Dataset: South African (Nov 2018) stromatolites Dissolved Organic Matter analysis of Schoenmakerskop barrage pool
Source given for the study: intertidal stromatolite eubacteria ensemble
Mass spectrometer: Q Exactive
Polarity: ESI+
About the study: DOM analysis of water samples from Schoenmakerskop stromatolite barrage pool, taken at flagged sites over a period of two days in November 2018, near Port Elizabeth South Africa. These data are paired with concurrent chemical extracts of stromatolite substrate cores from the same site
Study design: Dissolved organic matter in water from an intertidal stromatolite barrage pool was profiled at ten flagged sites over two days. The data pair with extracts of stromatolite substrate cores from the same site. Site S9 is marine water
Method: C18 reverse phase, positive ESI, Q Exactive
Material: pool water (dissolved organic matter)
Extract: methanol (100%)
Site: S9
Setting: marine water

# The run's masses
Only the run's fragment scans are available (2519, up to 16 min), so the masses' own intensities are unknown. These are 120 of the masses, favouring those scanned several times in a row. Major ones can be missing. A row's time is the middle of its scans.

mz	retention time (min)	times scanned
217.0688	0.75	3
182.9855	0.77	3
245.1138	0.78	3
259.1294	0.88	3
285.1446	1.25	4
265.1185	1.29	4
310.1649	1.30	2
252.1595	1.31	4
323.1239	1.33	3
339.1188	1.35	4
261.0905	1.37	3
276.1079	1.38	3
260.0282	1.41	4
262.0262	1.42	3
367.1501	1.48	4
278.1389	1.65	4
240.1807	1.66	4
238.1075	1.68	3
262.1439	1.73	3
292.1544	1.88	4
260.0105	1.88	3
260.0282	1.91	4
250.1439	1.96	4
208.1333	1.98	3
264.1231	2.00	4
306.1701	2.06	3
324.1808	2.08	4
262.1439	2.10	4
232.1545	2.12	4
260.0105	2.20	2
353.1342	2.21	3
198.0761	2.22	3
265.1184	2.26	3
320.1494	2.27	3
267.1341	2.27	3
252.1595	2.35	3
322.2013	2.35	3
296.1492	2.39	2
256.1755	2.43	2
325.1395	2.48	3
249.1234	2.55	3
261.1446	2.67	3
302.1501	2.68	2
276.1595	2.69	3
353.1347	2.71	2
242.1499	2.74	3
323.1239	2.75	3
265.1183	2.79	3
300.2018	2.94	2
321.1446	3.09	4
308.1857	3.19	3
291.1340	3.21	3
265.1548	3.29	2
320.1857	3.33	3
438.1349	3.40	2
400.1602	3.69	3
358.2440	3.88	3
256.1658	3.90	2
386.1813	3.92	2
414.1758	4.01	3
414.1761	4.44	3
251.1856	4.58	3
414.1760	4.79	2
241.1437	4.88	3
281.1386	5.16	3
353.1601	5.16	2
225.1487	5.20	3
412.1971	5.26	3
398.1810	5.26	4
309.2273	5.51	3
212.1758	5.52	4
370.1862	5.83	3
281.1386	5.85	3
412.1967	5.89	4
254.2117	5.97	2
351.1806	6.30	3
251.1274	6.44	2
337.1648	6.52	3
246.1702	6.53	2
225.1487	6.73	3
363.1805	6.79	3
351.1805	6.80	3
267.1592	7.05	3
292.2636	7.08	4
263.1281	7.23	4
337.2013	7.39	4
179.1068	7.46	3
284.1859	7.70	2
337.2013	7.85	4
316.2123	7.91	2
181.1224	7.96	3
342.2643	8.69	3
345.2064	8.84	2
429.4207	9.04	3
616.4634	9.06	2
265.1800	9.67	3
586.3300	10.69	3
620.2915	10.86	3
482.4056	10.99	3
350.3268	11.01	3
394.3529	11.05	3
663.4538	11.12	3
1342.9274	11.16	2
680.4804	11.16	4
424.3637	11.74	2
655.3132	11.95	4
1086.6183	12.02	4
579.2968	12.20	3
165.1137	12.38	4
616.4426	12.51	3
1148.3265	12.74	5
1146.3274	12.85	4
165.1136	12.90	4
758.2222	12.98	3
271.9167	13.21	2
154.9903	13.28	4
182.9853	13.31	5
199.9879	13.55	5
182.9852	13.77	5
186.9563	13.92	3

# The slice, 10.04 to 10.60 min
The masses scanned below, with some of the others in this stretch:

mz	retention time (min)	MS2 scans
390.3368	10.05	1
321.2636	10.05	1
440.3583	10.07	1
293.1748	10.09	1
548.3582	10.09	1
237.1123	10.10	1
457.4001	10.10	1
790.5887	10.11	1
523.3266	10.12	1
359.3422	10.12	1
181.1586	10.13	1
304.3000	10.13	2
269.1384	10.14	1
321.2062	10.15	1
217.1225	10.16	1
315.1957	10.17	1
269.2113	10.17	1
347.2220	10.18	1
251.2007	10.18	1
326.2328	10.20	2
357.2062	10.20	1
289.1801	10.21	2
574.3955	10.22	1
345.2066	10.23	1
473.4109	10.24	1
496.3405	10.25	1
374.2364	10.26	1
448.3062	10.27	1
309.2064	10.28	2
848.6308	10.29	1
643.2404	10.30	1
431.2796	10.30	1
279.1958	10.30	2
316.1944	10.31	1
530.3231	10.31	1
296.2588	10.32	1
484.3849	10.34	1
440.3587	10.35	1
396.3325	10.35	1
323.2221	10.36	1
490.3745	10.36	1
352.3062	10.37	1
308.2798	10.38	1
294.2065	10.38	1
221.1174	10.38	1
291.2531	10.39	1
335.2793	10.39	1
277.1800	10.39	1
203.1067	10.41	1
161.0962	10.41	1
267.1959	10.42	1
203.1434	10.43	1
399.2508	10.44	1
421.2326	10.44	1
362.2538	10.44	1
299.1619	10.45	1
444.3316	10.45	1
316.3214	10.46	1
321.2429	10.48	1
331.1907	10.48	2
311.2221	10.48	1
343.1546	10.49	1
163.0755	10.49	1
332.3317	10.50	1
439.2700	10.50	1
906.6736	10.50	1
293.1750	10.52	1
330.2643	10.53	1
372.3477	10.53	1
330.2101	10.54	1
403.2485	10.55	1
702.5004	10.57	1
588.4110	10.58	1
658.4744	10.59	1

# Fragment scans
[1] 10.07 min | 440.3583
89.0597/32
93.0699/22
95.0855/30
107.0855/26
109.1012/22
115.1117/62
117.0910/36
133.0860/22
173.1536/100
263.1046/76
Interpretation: Likely formula C22H46O7 ([M+NH4]+, ion C22H50NO7+).
Peaks:
m/z 89.0597 C4H9O2+
m/z 93.0699 C7H9+
m/z 95.0855 C7H11+
m/z 107.0855 C8H11+
m/z 109.1012 C8H13+
m/z 115.1117 C7H15O+
m/z 117.0910 C6H13O2+
m/z 133.0860 C6H13O3+
m/z 173.1536 C10H21O2+
Chance of each structure for C22H46O7 [M+NH4]+:
CCCCOCC(C)OCC(C)OCC(C)OCC(C)OCC(C)OCC(C)O: 0.23
CCCCOC(C)COC(C)COC(C)COC(C)COC(C)COC(C)CO: 0.07
not listed: 0.70

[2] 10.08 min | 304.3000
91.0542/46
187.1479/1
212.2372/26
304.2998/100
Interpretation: The ion is C21H38N+.
Peaks:
m/z 91.0542 C7H7+
m/z 212.2372 C14H30N+ loss of C7H8
m/z 304.2998 precursor

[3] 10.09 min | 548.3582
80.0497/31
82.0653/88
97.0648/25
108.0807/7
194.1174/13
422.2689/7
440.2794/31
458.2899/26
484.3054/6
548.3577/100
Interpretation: Ion formula probably C31H50NO7+.
Peaks:
m/z 80.0497 C5H6N+
m/z 82.0653 C5H8N+
m/z 97.0648 C6H9O+
m/z 108.0807 C7H10N+
m/z 194.1174 C11H16NO2+
m/z 458.2899 C27H40NO5+ loss of C4H10O2
m/z 484.3054 C29H42NO5+
m/z 548.3577 precursor

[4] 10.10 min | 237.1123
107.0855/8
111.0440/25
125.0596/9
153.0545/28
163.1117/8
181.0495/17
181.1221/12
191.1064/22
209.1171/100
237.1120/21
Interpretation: The ion is C13H17O4+.
Peaks:
m/z 107.0855 C8H11+ loss of C5H6O4
m/z 111.0440 C6H7O2+ loss of C7H10O2
m/z 125.0596 C7H9O2+ loss of C6H8O2
m/z 153.0545 C8H9O3+ loss of C5H8O
m/z 163.1117 C11H15O+ loss of C2H2O3
m/z 181.0495 C9H9O4+ loss of C4H8
m/z 181.1221 C11H17O2+ loss of C2O2
m/z 191.1064 C12H15O2+ loss of CH2O2
m/z 209.1171 C12H17O3+ loss of CO
m/z 237.1120 precursor

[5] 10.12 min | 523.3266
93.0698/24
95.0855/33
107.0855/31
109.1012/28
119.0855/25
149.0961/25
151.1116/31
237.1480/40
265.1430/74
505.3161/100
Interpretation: The ion is C29H47O8+.
Peaks:
m/z 93.0698 C7H9+
m/z 95.0855 C7H11+
m/z 107.0855 C8H11+
m/z 109.1012 C8H13+
m/z 119.0855 C9H11+
m/z 149.0961 C10H13O+
m/z 151.1116 C10H15O+
m/z 237.1480 C14H21O3+
m/z 265.1430 C15H21O4+
m/z 505.3161 C29H45O7+ loss of H2O

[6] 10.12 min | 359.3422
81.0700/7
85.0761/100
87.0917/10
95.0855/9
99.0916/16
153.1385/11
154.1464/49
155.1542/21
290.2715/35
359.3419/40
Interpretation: Likely formula C24H42N2 ([M+H]+, ion C24H43N2+).
Peaks:
m/z 81.0700 C6H9+
m/z 85.0761 C4H9N2+
m/z 87.0917 C4H11N2+
m/z 95.0855 C7H11+
m/z 99.0916 C5H11N2+
m/z 153.1385 C9H17N2+
m/z 155.1542 C9H19N2+
m/z 290.2715 C19H34N2+•
m/z 359.3419 precursor
Chance of each structure for C24H42N2 [M+H]+:
CC(C)=CCCC(C)=CCCC(C)=CCN1CCN(CC=C(C)C)CC1 (in silico): 0.10
not listed: 0.90

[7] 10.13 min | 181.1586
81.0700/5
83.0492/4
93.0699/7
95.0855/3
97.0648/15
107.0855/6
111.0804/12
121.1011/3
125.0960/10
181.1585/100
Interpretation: The ion is C12H21O+.
Peaks:
m/z 81.0700 C6H9+ loss of C6H12O
m/z 83.0492 C5H7O+ loss of C7H14
m/z 93.0699 C7H9+ loss of C5H12O
m/z 95.0855 C7H11+ loss of C5H10O
m/z 97.0648 C6H9O+ loss of C6H12
m/z 107.0855 C8H11+ loss of C4H10O
m/z 111.0804 C7H11O+ loss of C5H10
m/z 121.1011 C9H13+ loss of C3H8O
m/z 125.0960 C8H13O+ loss of C4H8
m/z 181.1585 precursor

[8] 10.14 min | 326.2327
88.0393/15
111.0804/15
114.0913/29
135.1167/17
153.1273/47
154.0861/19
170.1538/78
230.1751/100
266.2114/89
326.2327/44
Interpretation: The ion is C18H32NO4+.
Peaks:
m/z 88.0393 C3H6NO2+
m/z 111.0804 C7H11O+
m/z 114.0913 C6H12NO+
m/z 135.1167 C10H15+ loss of C8H17NO4
m/z 153.1273 C10H17O+ loss of C8H15NO3
m/z 154.0861 C8H12NO2+ loss of C10H20O2
m/z 170.1538 C10H20NO+ loss of C8H12O3
m/z 230.1751 C12H24NO3+ loss of C6H8O
m/z 266.2114 C16H28NO2+ loss of C2H4O2
m/z 326.2327 precursor

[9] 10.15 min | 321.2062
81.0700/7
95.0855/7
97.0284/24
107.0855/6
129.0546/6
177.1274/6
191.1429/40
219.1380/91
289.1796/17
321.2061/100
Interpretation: Likely formula C19H28O4 ([M+H]+, ion C19H29O4+).
Peaks:
m/z 81.0700 C6H9+
m/z 95.0855 C7H11+
m/z 97.0284 C5H5O2+
m/z 107.0855 C8H11+
m/z 129.0546 C6H9O3+ loss of C13H20O
m/z 177.1274 C12H17O+ loss of C7H12O3
m/z 191.1429 C13H19O+ loss of C6H10O3
m/z 219.1380 C14H19O2+ loss of C5H10O2
m/z 289.1796 C18H25O3+ loss of CH4O
m/z 321.2061 precursor

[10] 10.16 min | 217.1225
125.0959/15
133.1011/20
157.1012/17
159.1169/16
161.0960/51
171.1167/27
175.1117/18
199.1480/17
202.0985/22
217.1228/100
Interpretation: The ion is C14H17O2+.
Peaks:
m/z 125.0959 C8H13O+ loss of C6H4O
m/z 133.1011 C10H13+ loss of C4H4O2
m/z 157.1012 C12H13+ loss of C2H4O2
m/z 159.1169 C12H15+ loss of C2H2O2
m/z 161.0960 C11H13O+ loss of C3H4O
m/z 171.1167 C13H15+ loss of CH2O2
m/z 175.1117 C12H15O+ loss of C2H2O
m/z 202.0985 C13H14O2+•
m/z 217.1228 precursor

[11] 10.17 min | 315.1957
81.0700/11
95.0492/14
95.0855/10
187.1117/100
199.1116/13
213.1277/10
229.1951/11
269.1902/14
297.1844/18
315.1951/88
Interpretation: The ion is C20H27O3+.
Peaks:
m/z 81.0700 C6H9+
m/z 95.0492 C6H7O+
m/z 95.0855 C7H11+
m/z 187.1117 C13H15O+ loss of C7H12O2
m/z 199.1116 C14H15O+ loss of C6H12O2
m/z 213.1277 C15H17O+ loss of C5H10O2
m/z 229.1951 C17H25+ loss of C3H2O3
m/z 269.1902 C19H25O+ loss of CH2O2
m/z 297.1844 C20H25O2+ loss of H2O
m/z 315.1951 precursor

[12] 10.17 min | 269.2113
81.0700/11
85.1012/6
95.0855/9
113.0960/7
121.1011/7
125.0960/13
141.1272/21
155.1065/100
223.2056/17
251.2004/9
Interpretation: The ion is C16H29O3+.
Peaks:
m/z 81.0700 C6H9+ loss of C10H20O3
m/z 85.1012 C6H13+ loss of C10H16O3
m/z 95.0855 C7H11+ loss of C9H18O3
m/z 113.0960 C7H13O+ loss of C9H16O2
m/z 121.1011 C9H13+ loss of C7H16O3
m/z 125.0960 C8H13O+ loss of C8H16O2
m/z 141.1272 C9H17O+ loss of C7H12O2
m/z 155.1065 C9H15O2+ loss of C7H14O
m/z 223.2056 C15H27O+ loss of CH2O2
m/z 251.2004 C16H27O2+ loss of H2O

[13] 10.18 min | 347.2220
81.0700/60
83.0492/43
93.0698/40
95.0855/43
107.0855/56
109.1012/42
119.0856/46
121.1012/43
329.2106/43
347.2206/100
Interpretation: The ion is C21H31O4+.
Peaks:
m/z 81.0700 C6H9+
m/z 83.0492 C5H7O+
m/z 93.0698 C7H9+
m/z 95.0855 C7H11+
m/z 107.0855 C8H11+
m/z 109.1012 C8H13+
m/z 119.0856 C9H11+
m/z 121.1012 C9H13+
m/z 329.2106 C21H29O3+ loss of H2O
m/z 347.2206 precursor

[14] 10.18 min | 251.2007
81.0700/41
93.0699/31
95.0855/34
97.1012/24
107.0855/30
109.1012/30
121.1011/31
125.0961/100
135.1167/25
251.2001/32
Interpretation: The ion is C16H27O2+.
Peaks:
m/z 81.0700 C6H9+ loss of C10H18O2
m/z 93.0699 C7H9+ loss of C9H18O2
m/z 95.0855 C7H11+ loss of C9H16O2
m/z 97.1012 C7H13+ loss of C9H14O2
m/z 107.0855 C8H11+ loss of C8H16O2
m/z 109.1012 C8H13+ loss of C8H14O2
m/z 121.1011 C9H13+ loss of C7H14O2
m/z 125.0961 C8H13O+ loss of C8H14O
m/z 135.1167 C10H15+ loss of C6H12O2
m/z 251.2001 precursor

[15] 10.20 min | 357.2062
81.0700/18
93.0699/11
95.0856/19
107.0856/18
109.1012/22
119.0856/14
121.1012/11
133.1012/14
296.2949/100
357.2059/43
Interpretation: The ion is C22H29O4+.
Peaks:
m/z 81.0700 C6H9+
m/z 93.0699 C7H9+
m/z 95.0856 C7H11+
m/z 107.0856 C8H11+
m/z 109.1012 C8H13+
m/z 119.0856 C9H11+
m/z 121.1012 C9H13+
m/z 133.1012 C10H13+
m/z 357.2059 precursor

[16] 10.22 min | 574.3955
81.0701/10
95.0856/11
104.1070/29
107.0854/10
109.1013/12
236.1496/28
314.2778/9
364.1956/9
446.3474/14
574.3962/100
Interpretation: Ion formula probably C30H56NO9+.
Peaks:
m/z 81.0701 C6H9+
m/z 95.0856 C7H11+
m/z 104.1070 C5H14NO+
m/z 107.0854 C8H11+
m/z 109.1013 C8H13+
m/z 236.1496 C10H22NO5+
m/z 364.1956 C16H30NO8+
m/z 446.3474 C24H48NO6+ loss of C6H8O3
m/z 574.3962 precursor

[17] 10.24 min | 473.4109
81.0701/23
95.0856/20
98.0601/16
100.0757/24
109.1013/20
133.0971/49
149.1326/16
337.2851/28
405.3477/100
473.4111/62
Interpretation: Likely formula C30H52N2O2 ([M+H]+, ion C30H53N2O2+).
Peaks:
m/z 81.0701 C6H9+
m/z 95.0856 C7H11+
m/z 98.0601 C5H8NO+
m/z 100.0757 C5H10NO+
m/z 109.1013 C8H13+
m/z 133.0971 C5H13N2O2+
m/z 149.1326 C11H17+
m/z 337.2851 C20H37N2O2+ loss of C10H16
m/z 405.3477 C25H45N2O2+ loss of C5H8
m/z 473.4111 precursor

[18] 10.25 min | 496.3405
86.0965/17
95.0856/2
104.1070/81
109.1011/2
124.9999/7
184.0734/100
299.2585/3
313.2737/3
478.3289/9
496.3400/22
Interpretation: Lipid: LPC 16:0 (C24H50NO7P, [M+H]+).
Peaks:
m/z 86.0965 C5H12N+
m/z 104.1070 C5H14NO+
m/z 124.9999 C2H6O4P+
m/z 184.0734 C5H15NO4P+
m/z 478.3289 C24H49NO6P+ loss of H2O
m/z 496.3400 precursor

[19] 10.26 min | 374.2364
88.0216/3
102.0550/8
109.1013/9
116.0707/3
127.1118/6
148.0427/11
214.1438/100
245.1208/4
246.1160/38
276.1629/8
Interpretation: Likely formula C19H35NO4S ([M+H]+, ion C19H36NO4S+).
Peaks:
m/z 102.0550 C4H8NO2+
m/z 109.1013 C8H13+
m/z 127.1118 C8H15O+
m/z 148.0427 C5H10NO2S+
m/z 214.1438 C11H20NO3+ loss of C8H16OS
m/z 245.1208 C12H21O3S+ loss of C7H15NO
m/z 246.1160 C11H20NO3S+ loss of C8H16O
m/z 276.1629 C13H26NO3S+ loss of C6H10O

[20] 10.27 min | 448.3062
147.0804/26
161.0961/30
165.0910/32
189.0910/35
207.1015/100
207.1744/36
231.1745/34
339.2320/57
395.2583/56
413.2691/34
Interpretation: The ion is C26H42NO5+.
Peaks:
m/z 147.0804 C10H11O+
m/z 161.0961 C11H13O+
m/z 165.0910 C10H13O2+
m/z 189.0910 C12H13O2+
m/z 207.1015 C12H15O3+
m/z 207.1744 C14H23O+
m/z 231.1745 C16H23O+
m/z 339.2320 C23H31O2+
m/z 395.2583 C26H35O3+ loss of 2 H2O + NH3
m/z 413.2691 C26H37O4+ loss of H2O + NH3

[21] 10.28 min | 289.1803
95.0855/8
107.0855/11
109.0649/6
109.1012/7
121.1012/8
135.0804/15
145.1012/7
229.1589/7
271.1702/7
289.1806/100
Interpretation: The ion is C18H25O3+.
Peaks:
m/z 95.0855 C7H11+ loss of C11H14O3
m/z 107.0855 C8H11+ loss of C10H14O3
m/z 109.0649 C7H9O+ loss of C11H16O2
m/z 109.1012 C8H13+ loss of C10H12O3
m/z 121.1012 C9H13+ loss of C9H12O3
m/z 135.0804 C9H11O+ loss of C9H14O2
m/z 145.1012 C11H13+ loss of C7H12O3
m/z 229.1589 C16H21O+ loss of C2H4O2
m/z 271.1702 C18H23O2+ loss of H2O
m/z 289.1806 precursor

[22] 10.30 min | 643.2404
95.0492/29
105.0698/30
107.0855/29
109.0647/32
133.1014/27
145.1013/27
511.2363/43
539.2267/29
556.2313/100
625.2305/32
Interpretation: Ion formula probably C34H35N4O9+. A better scan would help confirm this.
Peaks:
m/z 95.0492 C6H7O+
m/z 105.0698 C8H9+
m/z 107.0855 C8H11+
m/z 109.0647 C7H9O+
m/z 133.1014 C10H13+
m/z 145.1013 C11H13+
m/z 511.2363 C32H33NO5+•
m/z 625.2305 C34H33N4O8+ loss of H2O

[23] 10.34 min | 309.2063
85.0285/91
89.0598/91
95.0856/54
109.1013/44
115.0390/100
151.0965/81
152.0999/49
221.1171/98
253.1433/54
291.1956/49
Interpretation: The ion is C18H29O4+.
Peaks:
m/z 85.0285 C4H5O2+
m/z 95.0856 C7H11+
m/z 109.1013 C8H13+
m/z 115.0390 C5H7O3+ loss of C13H22O
m/z 151.0965 C6H15O4+ loss of C12H14
m/z 221.1171 C13H17O3+ loss of C5H12O
m/z 253.1433 C14H21O4+ loss of C4H8
m/z 291.1956 C18H27O3+ loss of H2O

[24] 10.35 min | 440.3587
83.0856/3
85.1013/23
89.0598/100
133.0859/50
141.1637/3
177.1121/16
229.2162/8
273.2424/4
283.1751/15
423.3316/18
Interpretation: Likely formula C22H46O7 ([M+NH4]+, ion C22H50NO7+).
Peaks:
m/z 85.1013 C6H13+
m/z 89.0598 C4H9O2+
m/z 133.0859 C6H13O3+
m/z 177.1121 C8H17O4+
m/z 229.2162 C14H29O2+
m/z 283.1751 C12H27O7+ loss of C10H23N
m/z 423.3316 C22H47O7+ loss of NH3
Chance of each structure for C22H46O7 [M+NH4]+:
CCCCCCCCCCOCCOCCOCCOCCOCCOCCO: 0.45
CC(C)CCCCCCCOCCOCCOCCOCCOCCOCCO: 0.06
not listed: 0.49

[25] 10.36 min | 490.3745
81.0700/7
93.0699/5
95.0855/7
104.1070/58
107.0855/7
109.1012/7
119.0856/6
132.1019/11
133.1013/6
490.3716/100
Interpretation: Tentatively LDGCC 16:0, CCCCCCCCCCCCCCCC(=O)OCC(O)COC(OCC[N+](C)(C)C)C(=O)[O-] or a related isomer (C26H51NO7, [M+H]+).
Peaks:
m/z 81.0700 C6H9+
m/z 93.0699 C7H9+
m/z 95.0855 C7H11+
m/z 104.1070 C5H14NO+
m/z 107.0855 C8H11+
m/z 109.1012 C8H13+
m/z 119.0856 C9H11+
m/z 132.1019 C6H14NO2+
m/z 133.1013 C10H13+
m/z 490.3716 precursor

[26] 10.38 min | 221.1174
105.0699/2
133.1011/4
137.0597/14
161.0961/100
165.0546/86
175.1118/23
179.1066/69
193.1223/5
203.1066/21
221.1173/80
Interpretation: The ion is C13H17O3+.
Peaks:
m/z 137.0597 C8H9O2+ loss of C5H8O
m/z 161.0961 C11H13O+ loss of C2H4O2
m/z 165.0546 C9H9O3+ loss of C4H8
m/z 175.1118 C12H15O+ loss of CH2O2
m/z 179.1066 C11H15O2+ loss of C2H2O
m/z 193.1223 C12H17O2+ loss of CO
m/z 203.1066 C13H15O2+ loss of H2O
m/z 221.1173 precursor

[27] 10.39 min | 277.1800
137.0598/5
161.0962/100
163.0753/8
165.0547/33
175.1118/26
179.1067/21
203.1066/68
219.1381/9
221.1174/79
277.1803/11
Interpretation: The ion is C17H25O3+.
Peaks:
m/z 137.0598 C8H9O2+ loss of C9H16O
m/z 161.0962 C11H13O+ loss of C6H12O2
m/z 163.0753 C10H11O2+ loss of C7H14O
m/z 165.0547 C9H9O3+ loss of C8H16
m/z 175.1118 C12H15O+ loss of C5H10O2
m/z 179.1067 C11H15O2+ loss of C6H10O
m/z 203.1066 C13H15O2+ loss of C4H10O
m/z 219.1381 C14H19O2+ loss of C3H6O
m/z 221.1174 C13H17O3+ loss of C4H8
m/z 277.1803 precursor

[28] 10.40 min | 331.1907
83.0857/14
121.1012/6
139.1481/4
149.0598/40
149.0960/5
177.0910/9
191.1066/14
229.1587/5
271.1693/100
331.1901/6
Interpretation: The ion is C20H27O4+.
Peaks:
m/z 83.0857 C6H11+
m/z 121.1012 C9H13+
m/z 139.1481 C10H19+ loss of C10H8O4
m/z 149.0598 C9H9O2+ loss of C11H18O2
m/z 149.0960 C10H13O+ loss of C10H14O3
m/z 177.0910 C11H13O2+ loss of C9H14O2
m/z 191.1066 C12H15O2+ loss of C8H12O2
m/z 229.1587 C16H21O+ loss of C4H6O3
m/z 271.1693 C18H23O2+ loss of C2H4O2
m/z 331.1901 precursor

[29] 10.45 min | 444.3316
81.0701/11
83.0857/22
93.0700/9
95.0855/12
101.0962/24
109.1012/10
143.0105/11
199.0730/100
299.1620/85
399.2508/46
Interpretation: Likely formula C24H42O6 ([M+NH4]+, ion C24H46NO6+). Much of the strong signal is not assigned to this ion.

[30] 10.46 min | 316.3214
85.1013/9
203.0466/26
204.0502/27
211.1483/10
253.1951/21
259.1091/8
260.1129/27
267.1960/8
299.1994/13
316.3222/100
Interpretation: Ion formula probably C19H42NO2+. Much of the strong signal is not assigned to this ion.

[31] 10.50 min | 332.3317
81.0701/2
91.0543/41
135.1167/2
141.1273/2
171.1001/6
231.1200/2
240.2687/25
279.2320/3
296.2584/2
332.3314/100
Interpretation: Tentatively Benzyl-dimethyl-tetradecylammonium, CCCCCCCCCCCCCC[N+](C)(C)Cc1ccccc1 or a related isomer (C23H42N, [M]+).
Peaks:
m/z 81.0701 C6H9+
m/z 91.0543 C7H7+
m/z 240.2687 C16H34N+ loss of C7H8
m/z 332.3314 precursor

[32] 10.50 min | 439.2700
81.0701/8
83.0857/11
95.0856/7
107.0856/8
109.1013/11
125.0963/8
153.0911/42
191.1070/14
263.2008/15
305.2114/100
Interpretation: The ion is C24H39O7+.
Peaks:
m/z 81.0701 C6H9+
m/z 83.0857 C6H11+
m/z 95.0856 C7H11+
m/z 107.0856 C8H11+
m/z 109.1013 C8H13+
m/z 125.0963 C8H13O+
m/z 153.0911 C9H13O2+
m/z 191.1070 C12H15O2+
m/z 263.2008 C17H27O2+ loss of C7H12O5
m/z 305.2114 C19H29O3+ loss of C5H10O4

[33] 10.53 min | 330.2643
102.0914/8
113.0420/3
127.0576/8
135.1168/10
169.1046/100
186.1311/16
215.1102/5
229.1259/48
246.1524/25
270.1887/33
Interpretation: Ion formula probably C18H36NO4+. Much of the strong signal is not assigned to this ion.

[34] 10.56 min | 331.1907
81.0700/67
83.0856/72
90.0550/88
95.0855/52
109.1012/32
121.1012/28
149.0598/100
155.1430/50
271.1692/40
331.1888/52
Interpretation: The ion is C20H27O4+.
Peaks:
m/z 81.0700 C6H9+
m/z 83.0856 C6H11+
m/z 95.0855 C7H11+
m/z 109.1012 C8H13+
m/z 121.1012 C9H13+
m/z 149.0598 C9H9O2+ loss of C11H18O2
m/z 155.1430 C10H19O+ loss of C10H8O3
m/z 271.1692 C18H23O2+ loss of C2H4O2
m/z 331.1888 precursor

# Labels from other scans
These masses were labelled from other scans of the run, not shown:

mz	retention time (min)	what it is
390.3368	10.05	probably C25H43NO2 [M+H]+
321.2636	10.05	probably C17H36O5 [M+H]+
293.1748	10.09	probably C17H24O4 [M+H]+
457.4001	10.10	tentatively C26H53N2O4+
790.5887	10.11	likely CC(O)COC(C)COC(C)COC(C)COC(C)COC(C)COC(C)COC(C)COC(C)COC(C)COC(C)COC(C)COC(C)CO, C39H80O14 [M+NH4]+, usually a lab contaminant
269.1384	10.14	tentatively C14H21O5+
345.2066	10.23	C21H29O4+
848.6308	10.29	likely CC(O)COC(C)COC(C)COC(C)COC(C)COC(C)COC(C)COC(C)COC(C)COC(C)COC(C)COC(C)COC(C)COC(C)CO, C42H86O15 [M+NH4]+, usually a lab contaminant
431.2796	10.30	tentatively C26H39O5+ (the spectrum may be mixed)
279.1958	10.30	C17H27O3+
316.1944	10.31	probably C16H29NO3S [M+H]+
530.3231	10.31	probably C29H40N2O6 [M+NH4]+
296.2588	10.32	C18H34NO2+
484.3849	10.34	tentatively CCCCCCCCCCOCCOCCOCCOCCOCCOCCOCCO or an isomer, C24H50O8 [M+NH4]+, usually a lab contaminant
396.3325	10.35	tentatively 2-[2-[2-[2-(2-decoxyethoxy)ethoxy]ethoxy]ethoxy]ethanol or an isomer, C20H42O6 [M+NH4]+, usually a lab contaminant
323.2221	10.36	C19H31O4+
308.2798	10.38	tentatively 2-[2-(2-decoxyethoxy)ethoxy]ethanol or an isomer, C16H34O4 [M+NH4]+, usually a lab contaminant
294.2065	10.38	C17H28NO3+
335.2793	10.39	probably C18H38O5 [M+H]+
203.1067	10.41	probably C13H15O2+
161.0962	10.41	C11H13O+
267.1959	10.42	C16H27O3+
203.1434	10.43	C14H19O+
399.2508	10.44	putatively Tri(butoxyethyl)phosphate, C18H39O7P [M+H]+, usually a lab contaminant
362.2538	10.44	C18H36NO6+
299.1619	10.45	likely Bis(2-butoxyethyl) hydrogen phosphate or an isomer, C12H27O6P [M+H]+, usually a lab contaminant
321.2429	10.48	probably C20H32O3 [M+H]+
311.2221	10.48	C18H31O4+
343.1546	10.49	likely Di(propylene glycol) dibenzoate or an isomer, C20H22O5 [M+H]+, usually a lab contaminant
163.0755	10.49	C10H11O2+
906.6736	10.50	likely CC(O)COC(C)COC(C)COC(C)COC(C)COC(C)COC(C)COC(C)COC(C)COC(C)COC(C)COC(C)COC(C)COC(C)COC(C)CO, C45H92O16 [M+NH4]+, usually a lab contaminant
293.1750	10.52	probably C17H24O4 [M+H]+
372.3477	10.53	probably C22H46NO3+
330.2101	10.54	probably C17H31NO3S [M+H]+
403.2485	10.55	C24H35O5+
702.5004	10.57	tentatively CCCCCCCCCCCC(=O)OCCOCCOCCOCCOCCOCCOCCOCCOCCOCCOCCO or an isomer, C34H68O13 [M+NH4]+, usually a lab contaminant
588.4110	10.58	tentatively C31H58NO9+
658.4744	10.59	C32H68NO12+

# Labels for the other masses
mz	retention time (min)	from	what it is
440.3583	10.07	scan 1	probably C22H46O7 [M+NH4]+, in a PEG-type series, so probably a contaminant
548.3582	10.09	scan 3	tentatively C31H50NO7+
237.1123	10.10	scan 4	C13H17O4+
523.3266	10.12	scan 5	C29H47O8+
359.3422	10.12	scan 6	probably C24H42N2 [M+H]+
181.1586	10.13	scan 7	C12H21O+
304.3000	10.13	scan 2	C21H38N+
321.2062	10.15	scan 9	probably C19H28O4 [M+H]+
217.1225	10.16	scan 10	C14H17O2+
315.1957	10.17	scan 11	C20H27O3+
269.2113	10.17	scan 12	C16H29O3+
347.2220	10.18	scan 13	C21H31O4+
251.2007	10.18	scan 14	C16H27O2+
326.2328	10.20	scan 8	C18H32NO4+
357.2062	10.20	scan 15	C22H29O4+
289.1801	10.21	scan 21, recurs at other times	C18H25O3+ (perhaps background, or a peak's tail)
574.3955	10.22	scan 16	tentatively C30H56NO9+
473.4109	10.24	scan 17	probably C30H52N2O2 [M+H]+
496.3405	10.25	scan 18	LPC 16:0, C24H50NO7P [M+H]+
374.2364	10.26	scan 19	probably C19H35NO4S [M+H]+
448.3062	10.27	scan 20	C26H42NO5+
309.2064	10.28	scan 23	C18H29O4+
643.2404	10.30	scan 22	tentatively C34H35N4O9+
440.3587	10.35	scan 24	probably C22H46O7 [M+NH4]+, in a PEG-type series, so probably a contaminant
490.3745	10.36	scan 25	tentatively LDGCC 16:0 or an isomer, C26H51NO7 [M+H]+
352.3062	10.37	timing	probably [M+NH4]+ of the molecule that gives 335.2793 (C18H38O5)
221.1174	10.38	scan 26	C13H17O3+
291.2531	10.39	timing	probably [M+H]+ of the molecule that gives 308.2798 (tentatively 2-[2-(2-decoxyethoxy)ethoxy]ethanol or an isomer), usually a lab contaminant
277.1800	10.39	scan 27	C17H25O3+
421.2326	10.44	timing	probably [M+Na]+ of the molecule that gives 399.2508 (putatively Tri(butoxyethyl)phosphate), usually a lab contaminant
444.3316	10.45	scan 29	probably C24H42O6 [M+NH4]+ (the spectrum may be mixed)
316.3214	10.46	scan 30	tentatively C19H42NO2+ (the spectrum may be mixed)
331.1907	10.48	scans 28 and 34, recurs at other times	C20H27O4+ (perhaps background, or a peak's tail)
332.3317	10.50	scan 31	tentatively Benzyl-dimethyl-tetradecylammonium or an isomer, C23H42N [M]+, usually a lab contaminant
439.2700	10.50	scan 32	C24H39O7+
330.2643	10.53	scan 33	tentatively C18H36NO4+ (the spectrum may be mixed)

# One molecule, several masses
- At 10.38 min, 2 masses probably come from one molecule, tentatively 2-[2-(2-decoxyethoxy)ethoxy]ethanol or an isomer (C16H34O4), usually a lab contaminant: 308.2798 [M+NH4]+ and 291.2531 [M+H]+.
- At 10.39 min, 2 masses probably come from one molecule, C18H38O5: 335.2793 [M+H]+ and 352.3062 [M+NH4]+.
- At 10.44 min, 2 masses probably come from one molecule, putatively Tri(butoxyethyl)phosphate (C18H39O7P), usually a lab contaminant: 399.2508 [M+H]+ and 421.2326 [M+Na]+.